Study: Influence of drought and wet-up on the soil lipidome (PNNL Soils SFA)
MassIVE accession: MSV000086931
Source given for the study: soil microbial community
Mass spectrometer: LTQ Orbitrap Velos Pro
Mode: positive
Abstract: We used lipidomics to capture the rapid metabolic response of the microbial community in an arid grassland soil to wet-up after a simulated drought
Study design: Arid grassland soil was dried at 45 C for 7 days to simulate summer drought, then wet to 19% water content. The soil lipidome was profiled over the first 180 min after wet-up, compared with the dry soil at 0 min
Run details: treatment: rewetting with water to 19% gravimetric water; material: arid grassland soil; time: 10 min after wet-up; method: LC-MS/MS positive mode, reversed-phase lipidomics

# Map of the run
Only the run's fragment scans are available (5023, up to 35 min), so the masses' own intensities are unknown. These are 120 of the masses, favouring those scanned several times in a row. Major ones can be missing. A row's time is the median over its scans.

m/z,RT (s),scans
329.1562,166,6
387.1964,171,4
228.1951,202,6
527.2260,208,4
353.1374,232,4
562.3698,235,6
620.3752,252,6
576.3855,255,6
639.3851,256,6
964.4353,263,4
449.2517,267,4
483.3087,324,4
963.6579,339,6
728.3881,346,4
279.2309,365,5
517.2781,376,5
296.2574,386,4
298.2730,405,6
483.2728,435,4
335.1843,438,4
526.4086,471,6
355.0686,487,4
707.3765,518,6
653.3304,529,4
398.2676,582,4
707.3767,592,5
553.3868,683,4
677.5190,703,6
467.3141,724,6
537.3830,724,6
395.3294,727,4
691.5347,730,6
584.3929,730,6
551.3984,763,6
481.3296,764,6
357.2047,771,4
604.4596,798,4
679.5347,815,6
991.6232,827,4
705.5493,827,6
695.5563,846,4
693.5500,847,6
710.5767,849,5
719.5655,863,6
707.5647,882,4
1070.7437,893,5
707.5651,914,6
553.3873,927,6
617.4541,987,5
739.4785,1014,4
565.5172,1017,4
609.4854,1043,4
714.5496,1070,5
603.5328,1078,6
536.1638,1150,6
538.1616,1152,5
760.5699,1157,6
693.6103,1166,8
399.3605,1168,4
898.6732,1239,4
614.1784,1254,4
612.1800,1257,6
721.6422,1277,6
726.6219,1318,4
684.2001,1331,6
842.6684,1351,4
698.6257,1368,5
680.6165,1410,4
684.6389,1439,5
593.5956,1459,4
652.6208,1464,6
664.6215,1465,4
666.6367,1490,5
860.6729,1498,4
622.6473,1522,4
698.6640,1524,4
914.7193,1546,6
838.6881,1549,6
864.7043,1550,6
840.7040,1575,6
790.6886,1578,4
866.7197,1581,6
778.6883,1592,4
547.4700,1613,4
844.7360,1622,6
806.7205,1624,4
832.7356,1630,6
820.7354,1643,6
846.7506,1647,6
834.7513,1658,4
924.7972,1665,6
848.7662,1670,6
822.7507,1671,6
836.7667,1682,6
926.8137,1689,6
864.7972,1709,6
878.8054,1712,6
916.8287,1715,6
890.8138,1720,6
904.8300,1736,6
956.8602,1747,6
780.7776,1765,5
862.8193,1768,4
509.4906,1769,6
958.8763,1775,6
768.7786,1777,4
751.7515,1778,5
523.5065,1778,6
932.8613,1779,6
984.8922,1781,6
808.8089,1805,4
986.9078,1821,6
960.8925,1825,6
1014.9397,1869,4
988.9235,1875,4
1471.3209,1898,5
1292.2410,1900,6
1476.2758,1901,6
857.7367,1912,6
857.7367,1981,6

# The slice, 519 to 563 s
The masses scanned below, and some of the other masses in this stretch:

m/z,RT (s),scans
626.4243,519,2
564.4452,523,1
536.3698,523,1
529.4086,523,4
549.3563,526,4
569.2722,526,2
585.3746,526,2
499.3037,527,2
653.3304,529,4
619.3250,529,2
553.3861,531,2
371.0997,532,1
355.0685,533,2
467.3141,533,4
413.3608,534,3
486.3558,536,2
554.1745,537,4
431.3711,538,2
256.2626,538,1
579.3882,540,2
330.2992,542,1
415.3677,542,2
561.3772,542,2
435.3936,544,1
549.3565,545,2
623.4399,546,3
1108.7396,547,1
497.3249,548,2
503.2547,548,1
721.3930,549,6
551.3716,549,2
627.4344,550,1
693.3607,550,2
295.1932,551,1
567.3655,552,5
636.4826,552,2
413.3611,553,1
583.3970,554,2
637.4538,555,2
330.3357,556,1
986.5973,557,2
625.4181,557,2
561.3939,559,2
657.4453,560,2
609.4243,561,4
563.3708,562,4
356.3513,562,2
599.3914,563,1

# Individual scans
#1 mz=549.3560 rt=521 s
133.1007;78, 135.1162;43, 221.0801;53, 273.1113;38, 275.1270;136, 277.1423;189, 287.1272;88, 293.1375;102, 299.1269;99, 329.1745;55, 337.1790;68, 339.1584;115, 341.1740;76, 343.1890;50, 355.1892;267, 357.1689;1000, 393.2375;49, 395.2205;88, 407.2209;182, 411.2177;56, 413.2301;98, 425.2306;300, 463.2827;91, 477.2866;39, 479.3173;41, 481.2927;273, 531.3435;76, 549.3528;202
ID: Tentative composition C36H45N4O+. A better scan would help confirm this.
Fragment ions: 133.1007 C10H13+; 135.1162 C10H15+; 275.1270 C17H15N4+; 287.1272 C18H15N4+; 293.1375 C17H17N4O+; 299.1269 C19H15N4+; 329.1745 C21H21N4+; 339.1584 C22H19N4+; 341.1740 C22H21N4+; 343.1890 C22H23N4+; 355.1892 C23H23N4+; 357.1689 C22H21N4O+; 395.2205 C26H27N4+; 407.2209 C27H27N4+; 411.2177 C26H27N4O+; 425.2306 C27H29N4O+; 463.2827 C31H35N4+ (C5H10O lost); 481.2927 C31H37N4O+ (C5H8 lost); 549.3528 precursor

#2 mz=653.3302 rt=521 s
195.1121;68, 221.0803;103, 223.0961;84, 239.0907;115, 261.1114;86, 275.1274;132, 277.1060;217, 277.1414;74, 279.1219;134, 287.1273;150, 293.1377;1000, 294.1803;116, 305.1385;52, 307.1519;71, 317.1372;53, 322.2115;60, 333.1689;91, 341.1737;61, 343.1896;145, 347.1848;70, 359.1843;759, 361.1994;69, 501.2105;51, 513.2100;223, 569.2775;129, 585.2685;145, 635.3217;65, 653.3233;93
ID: Tentative composition C33H50N4NaO6S+. A better scan would help confirm this.
Fragment ions: 195.1121 C10H15N2O2+; 221.0803 C12H13O4+; 239.0907 C12H15O5+; 294.1803 C15H24N3O3+; 501.2105 C23H34N4NaO5S+; 513.2100 C24H34N4NaO5S+; 585.2685 C28H42N4NaO6S+ (C5H8 lost); 635.3217 C33H48N4NaO5S+ (H2O lost)
Structure candidates for C33H50N4O6S [M+Na]+, most likely first: Remikiren, CC(C)(C)S(=O)(=O)CC(Cc1ccccc1)C(=O)NC(Cc1cnc[nH]1)C(=O)NC(CC1CCCCC1)C(O)C(O)C1CC1, p=29%; other, p=71%

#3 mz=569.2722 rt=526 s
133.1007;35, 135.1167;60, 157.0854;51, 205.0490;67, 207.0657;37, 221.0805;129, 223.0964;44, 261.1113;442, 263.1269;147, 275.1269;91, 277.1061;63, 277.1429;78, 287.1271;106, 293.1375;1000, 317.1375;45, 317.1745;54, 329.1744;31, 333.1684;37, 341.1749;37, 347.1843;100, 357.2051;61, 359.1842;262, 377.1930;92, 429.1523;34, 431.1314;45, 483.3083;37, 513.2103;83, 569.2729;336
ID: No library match. Candidate ion formulas, none certain: C32H41O9+, score 0.77. Top candidate: [M+H]+ of C32H40O9. If C32H41O9+: fragments: 513.2103 C28H33O9+, 431.1314 C22H23O9+, 377.1930 C21H29O6+, 359.1842 C21H27O5+, 357.2051 C22H29O4+, 347.1843 C20H27O5+, 317.1745 C19H25O4+, 317.1375 C18H21O5+, 293.1375 C16H21O5+, 287.1271 C17H19O4+, 277.1429 C16H21O4+, 277.1061 C15H17O5+, 275.1269 C16H19O4+, 263.1269 C15H19O4+, 261.1113 C15H17O4+, 223.0964 C12H15O4+, 221.0805 C12H13O4+, 205.0490 C11H9O4+, 157.0854 C8H13O3+, 135.1167 C10H15+.

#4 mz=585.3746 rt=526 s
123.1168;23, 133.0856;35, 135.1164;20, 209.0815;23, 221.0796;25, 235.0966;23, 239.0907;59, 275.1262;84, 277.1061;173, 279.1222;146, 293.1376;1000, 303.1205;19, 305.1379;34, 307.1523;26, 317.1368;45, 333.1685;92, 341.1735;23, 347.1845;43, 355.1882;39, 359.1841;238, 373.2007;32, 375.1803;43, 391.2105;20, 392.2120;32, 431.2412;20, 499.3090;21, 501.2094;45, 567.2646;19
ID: Tentative composition C35H53O7+.
Fragment ions: 239.0907 C12H15O5+; 275.1262 C16H19O4+; 277.1061 C15H17O5+; 279.1222 C15H19O5+; 293.1376 C16H21O5+; 317.1368 C18H21O5+; 333.1685 C19H25O5+; 347.1845 C20H27O5+; 359.1841 C21H27O5+; 375.1803 C21H27O6+

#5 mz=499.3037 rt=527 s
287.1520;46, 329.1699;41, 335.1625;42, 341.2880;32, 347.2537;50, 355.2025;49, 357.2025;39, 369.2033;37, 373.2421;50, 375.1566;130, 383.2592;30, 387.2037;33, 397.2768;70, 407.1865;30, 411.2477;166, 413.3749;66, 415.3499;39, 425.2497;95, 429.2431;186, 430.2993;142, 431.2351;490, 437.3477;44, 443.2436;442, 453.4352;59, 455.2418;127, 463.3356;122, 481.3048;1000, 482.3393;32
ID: Tentative composition C30H43O6+. A better scan would help confirm this. Much of the strong signal is not assigned to this ion.

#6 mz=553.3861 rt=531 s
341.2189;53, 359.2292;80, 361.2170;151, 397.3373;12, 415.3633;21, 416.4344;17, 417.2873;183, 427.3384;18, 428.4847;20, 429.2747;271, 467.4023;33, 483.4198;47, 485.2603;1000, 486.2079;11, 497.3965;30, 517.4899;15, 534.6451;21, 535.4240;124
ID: Ion formula C35H53O5+; adduct and structure open. A better scan would help confirm this. Much of the strong signal is not assigned to this ion.

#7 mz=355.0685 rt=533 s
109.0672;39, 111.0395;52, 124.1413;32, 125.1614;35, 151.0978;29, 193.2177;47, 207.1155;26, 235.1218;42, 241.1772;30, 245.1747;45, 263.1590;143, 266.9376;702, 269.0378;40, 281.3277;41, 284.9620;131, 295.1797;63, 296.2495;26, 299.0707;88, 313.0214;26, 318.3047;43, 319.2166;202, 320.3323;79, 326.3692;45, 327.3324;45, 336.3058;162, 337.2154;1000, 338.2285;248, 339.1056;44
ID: Reads as siloxane background ion. A better scan would help confirm this.

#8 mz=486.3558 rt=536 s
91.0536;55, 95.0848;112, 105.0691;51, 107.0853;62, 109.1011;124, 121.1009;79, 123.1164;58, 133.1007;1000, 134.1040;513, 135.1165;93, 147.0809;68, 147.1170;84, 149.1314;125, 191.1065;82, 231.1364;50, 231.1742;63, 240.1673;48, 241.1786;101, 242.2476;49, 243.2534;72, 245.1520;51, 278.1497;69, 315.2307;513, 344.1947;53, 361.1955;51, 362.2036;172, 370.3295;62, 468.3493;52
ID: Likely formula C30H44O4 ([M+NH4]+, ion C30H48NO4+).
Fragment ions: 91.0536 C7H7+; 95.0848 C7H11+; 105.0691 C8H9+; 107.0853 C8H11+; 109.1011 C8H13+; 121.1009 C9H13+; 123.1164 C9H15+; 133.1007 C10H13+; 135.1165 C10H15+; 147.0809 C10H11O+; 147.1170 C11H15+; 149.1314 C11H17+; 191.1065 C12H15O2+; 231.1364 C15H19O2+; 231.1742 C16H23O+; 241.1786 C14H25O3+; 242.2476 C15H32NO+; 245.1520 C16H21O2+; 315.2307 C21H31O2+; 370.3295 C22H44NO3+

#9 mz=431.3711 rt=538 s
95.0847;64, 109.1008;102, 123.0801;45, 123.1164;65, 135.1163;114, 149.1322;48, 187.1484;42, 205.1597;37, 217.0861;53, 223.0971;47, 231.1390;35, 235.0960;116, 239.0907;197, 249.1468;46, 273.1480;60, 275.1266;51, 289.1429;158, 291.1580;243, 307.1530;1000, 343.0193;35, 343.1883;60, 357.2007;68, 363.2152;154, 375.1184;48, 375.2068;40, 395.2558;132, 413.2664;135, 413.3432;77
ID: Tentative composition C25H51O5+. This ion alone may not settle the call. Much of the strong signal is not assigned to this ion.

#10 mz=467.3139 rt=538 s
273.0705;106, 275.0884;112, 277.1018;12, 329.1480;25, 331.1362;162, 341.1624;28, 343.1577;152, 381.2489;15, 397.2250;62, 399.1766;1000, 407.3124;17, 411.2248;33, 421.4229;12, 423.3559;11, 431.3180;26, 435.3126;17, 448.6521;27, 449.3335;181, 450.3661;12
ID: Ion formula C30H43O4+; adduct and structure open. A better scan would help confirm this. Much of the strong signal is not assigned to this ion.

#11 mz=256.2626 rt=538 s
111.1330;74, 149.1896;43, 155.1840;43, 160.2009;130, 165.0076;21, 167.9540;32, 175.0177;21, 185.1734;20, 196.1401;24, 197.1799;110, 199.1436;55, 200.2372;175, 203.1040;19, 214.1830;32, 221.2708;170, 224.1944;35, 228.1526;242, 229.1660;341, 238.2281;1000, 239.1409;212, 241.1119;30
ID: Ion formula C16H34NO+; adduct and structure open. Much of the strong signal is not assigned to this ion.

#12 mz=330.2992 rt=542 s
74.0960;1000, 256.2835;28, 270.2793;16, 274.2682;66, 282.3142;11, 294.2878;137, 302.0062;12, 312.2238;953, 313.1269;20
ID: Ion formula C19H40NO3+; adduct and structure open.

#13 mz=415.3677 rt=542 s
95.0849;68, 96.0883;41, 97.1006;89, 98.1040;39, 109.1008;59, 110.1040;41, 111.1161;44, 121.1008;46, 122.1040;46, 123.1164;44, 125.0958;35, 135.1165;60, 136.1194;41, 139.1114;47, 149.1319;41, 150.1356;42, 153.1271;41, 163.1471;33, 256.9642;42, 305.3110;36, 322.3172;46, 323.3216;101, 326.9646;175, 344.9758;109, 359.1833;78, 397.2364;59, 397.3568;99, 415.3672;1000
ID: Tentative composition C25H49O4+. What was isolated is the M+2 isotope of that ion.

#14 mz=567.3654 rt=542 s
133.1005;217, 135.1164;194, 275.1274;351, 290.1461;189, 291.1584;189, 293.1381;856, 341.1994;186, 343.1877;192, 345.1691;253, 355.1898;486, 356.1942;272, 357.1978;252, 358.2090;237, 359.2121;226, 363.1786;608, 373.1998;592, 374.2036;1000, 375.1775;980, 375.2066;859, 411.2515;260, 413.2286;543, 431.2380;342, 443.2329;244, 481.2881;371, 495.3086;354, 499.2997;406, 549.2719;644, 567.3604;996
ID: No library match. No formula scored well. Low-mass fragments fit 135.1164 C10H15+, 133.1005 C10H13+.

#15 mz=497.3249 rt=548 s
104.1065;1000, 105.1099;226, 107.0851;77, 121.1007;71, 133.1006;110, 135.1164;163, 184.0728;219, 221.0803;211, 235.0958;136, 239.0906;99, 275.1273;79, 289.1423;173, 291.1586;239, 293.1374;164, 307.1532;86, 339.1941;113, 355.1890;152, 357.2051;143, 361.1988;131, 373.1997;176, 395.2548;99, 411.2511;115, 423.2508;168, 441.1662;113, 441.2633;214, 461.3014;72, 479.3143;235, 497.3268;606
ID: Ion formula C31H45O5+; adduct and structure open.
Fragment ions: 107.0851 C8H11+; 121.1007 C9H13+; 133.1006 C10H13+; 135.1164 C10H15+; 221.0803 C12H13O4+; 235.0958 C13H15O4+; 239.0906 C12H15O5+; 275.1273 C16H19O4+; 289.1423 C17H21O4+; 291.1586 C17H23O4+; 293.1374 C16H21O5+; 307.1532 C17H23O5+; 339.1941 C22H27O3+; 355.1890 C22H27O4+; 357.2051 C22H29O4+; 361.1988 C21H29O5+; 373.1997 C22H29O5+; 411.2511 C26H35O4+ (C5H10O lost); 423.2508 C27H35O4+ (C4H10O lost); 441.2633 C27H37O5+ (C4H8 lost); 461.3014 C31H41O3+ (2 H2O lost); 479.3143 C31H43O4+ (H2O lost); 497.3268 precursor

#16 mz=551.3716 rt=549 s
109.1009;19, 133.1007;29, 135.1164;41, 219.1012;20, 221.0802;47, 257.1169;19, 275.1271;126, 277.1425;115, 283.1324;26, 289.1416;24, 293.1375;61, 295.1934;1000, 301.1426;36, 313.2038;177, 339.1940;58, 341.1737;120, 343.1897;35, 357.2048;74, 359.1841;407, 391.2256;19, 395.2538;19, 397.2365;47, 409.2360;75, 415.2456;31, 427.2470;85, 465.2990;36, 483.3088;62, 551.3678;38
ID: Tentative composition C35H51O5+. Much of the strong signal is not assigned to this ion.

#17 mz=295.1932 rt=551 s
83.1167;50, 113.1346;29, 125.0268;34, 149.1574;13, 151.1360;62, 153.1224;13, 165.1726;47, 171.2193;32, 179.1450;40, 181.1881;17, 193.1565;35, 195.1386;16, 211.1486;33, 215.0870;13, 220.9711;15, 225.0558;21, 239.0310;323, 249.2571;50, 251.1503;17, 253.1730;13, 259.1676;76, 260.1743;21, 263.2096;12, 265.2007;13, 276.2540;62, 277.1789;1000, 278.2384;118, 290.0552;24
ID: Tentative composition C14H31O4S+.

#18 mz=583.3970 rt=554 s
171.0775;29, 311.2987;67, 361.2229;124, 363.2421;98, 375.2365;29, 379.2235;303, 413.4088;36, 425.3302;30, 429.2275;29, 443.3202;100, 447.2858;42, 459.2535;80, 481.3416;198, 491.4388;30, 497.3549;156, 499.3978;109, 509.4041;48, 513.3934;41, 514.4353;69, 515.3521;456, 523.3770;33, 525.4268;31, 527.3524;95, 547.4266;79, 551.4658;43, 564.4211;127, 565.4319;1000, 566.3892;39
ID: Ion formula C36H55O6+; adduct and structure open. A better scan would help confirm this. Much of the strong signal is not assigned to this ion.

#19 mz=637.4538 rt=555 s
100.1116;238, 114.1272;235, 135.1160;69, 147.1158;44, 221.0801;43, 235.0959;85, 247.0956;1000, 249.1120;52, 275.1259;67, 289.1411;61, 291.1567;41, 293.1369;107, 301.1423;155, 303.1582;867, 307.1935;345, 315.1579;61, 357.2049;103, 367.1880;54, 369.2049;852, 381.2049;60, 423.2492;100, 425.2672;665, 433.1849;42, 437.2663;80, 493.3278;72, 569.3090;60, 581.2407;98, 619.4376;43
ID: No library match. Candidate ion formulas, none certain: C39H61N2O5+, score 0.14. Low-mass fragments fit 135.1160 C10H15+, 114.1272 C7H16N+, 100.1116 C6H14N+.

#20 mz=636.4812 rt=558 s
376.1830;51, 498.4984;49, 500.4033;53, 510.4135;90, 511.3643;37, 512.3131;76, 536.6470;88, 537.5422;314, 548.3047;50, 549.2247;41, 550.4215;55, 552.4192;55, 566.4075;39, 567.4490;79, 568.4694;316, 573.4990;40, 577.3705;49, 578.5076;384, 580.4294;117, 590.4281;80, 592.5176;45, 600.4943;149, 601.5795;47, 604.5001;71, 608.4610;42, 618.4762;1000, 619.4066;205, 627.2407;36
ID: Tentative composition C37H66NO7+.

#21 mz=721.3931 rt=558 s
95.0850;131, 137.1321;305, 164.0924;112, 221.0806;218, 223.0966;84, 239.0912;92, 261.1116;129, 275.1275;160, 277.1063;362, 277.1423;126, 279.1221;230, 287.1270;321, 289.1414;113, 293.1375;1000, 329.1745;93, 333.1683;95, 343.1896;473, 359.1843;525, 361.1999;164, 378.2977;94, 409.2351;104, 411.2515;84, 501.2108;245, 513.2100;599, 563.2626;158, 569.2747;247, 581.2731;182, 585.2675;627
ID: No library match. Candidate ion formulas, none certain: C42H57O10+, score 0.32; C30H61N2O17+, score 0.10. Low-mass fragments fit 164.0924 C7H10N5+, 137.1321 C10H17+, 95.0850 C7H11+.

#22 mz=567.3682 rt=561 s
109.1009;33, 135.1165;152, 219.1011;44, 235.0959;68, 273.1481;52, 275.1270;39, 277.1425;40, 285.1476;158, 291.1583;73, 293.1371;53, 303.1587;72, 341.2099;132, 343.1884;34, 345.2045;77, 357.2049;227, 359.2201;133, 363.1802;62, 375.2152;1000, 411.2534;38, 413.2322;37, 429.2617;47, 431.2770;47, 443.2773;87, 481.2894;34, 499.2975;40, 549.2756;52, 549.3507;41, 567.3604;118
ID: Tentative composition C35H51O6+. A better scan would help confirm this.
Fragment ions: 135.1165 C10H15+; 219.1011 C13H15O3+; 235.0959 C13H15O4+; 273.1481 C17H21O3+; 277.1425 C16H21O4+; 285.1476 C18H21O3+; 291.1583 C17H23O4+; 293.1371 C16H21O5+; 303.1587 C18H23O4+; 341.2099 C22H29O3+; 345.2045 C21H29O4+; 357.2049 C22H29O4+; 359.2201 C22H31O4+; 363.1802 C20H27O6+; 375.2152 C22H31O5+; 429.2617 C26H37O5+; 431.2770 C26H39O5+; 443.2773 C27H39O5+; 567.3604 precursor

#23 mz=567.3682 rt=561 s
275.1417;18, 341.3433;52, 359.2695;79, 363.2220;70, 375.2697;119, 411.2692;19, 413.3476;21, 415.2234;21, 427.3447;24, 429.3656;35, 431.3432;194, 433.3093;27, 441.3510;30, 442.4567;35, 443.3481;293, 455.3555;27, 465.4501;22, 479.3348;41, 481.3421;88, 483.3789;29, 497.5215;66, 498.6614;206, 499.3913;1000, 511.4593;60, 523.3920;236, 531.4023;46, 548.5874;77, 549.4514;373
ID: Tentative composition C35H51O6+. A better scan would help confirm this. Much of the strong signal is not assigned to this ion.

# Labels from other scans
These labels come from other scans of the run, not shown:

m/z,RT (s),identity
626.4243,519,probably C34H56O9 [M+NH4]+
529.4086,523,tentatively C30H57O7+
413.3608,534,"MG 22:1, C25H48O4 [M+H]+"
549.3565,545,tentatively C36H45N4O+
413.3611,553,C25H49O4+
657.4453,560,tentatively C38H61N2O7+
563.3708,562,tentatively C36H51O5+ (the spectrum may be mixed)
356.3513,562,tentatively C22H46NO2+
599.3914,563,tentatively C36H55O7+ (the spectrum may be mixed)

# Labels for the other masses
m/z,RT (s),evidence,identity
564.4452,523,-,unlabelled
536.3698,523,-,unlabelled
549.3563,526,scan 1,tentatively C36H45N4O+
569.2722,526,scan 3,unlabelled
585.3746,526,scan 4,tentatively C35H53O7+
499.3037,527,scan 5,tentatively C30H43O6+ (the spectrum may be mixed)
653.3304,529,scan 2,tentatively C33H50N4NaO6S+
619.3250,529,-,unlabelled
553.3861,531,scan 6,probably C35H53O5+ (the spectrum may be mixed)
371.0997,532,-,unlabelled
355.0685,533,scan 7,probably a siloxane background ion
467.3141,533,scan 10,probably C30H43O4+ (the spectrum may be mixed)
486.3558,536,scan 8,probably C30H44O4 [M+NH4]+
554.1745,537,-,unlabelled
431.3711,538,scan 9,tentatively C25H51O5+ (the spectrum may be mixed)
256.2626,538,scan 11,probably C16H34NO+ (the spectrum may be mixed)
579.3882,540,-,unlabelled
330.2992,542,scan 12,probably C19H40NO3+
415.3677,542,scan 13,perhaps an isotope peak of C25H49O4+
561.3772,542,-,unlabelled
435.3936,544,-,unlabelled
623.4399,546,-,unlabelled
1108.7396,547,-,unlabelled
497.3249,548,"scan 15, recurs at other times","C31H45O5+ (perhaps background, or a peak's tail)"
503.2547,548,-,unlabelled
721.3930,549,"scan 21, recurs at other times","unlabelled (perhaps background, or a peak's tail)"
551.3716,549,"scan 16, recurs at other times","tentatively C35H51O5+ (the spectrum may be mixed) (perhaps background, or a peak's tail)"
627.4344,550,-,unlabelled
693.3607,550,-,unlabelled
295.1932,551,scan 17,tentatively C14H31O4S+
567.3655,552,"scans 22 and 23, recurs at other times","tentatively C35H51O6+ (perhaps background, or a peak's tail)"
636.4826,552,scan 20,tentatively C37H66NO7+
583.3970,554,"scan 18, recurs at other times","probably C36H55O6+ (the spectrum may be mixed) (perhaps background, or a peak's tail)"
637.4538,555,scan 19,unlabelled
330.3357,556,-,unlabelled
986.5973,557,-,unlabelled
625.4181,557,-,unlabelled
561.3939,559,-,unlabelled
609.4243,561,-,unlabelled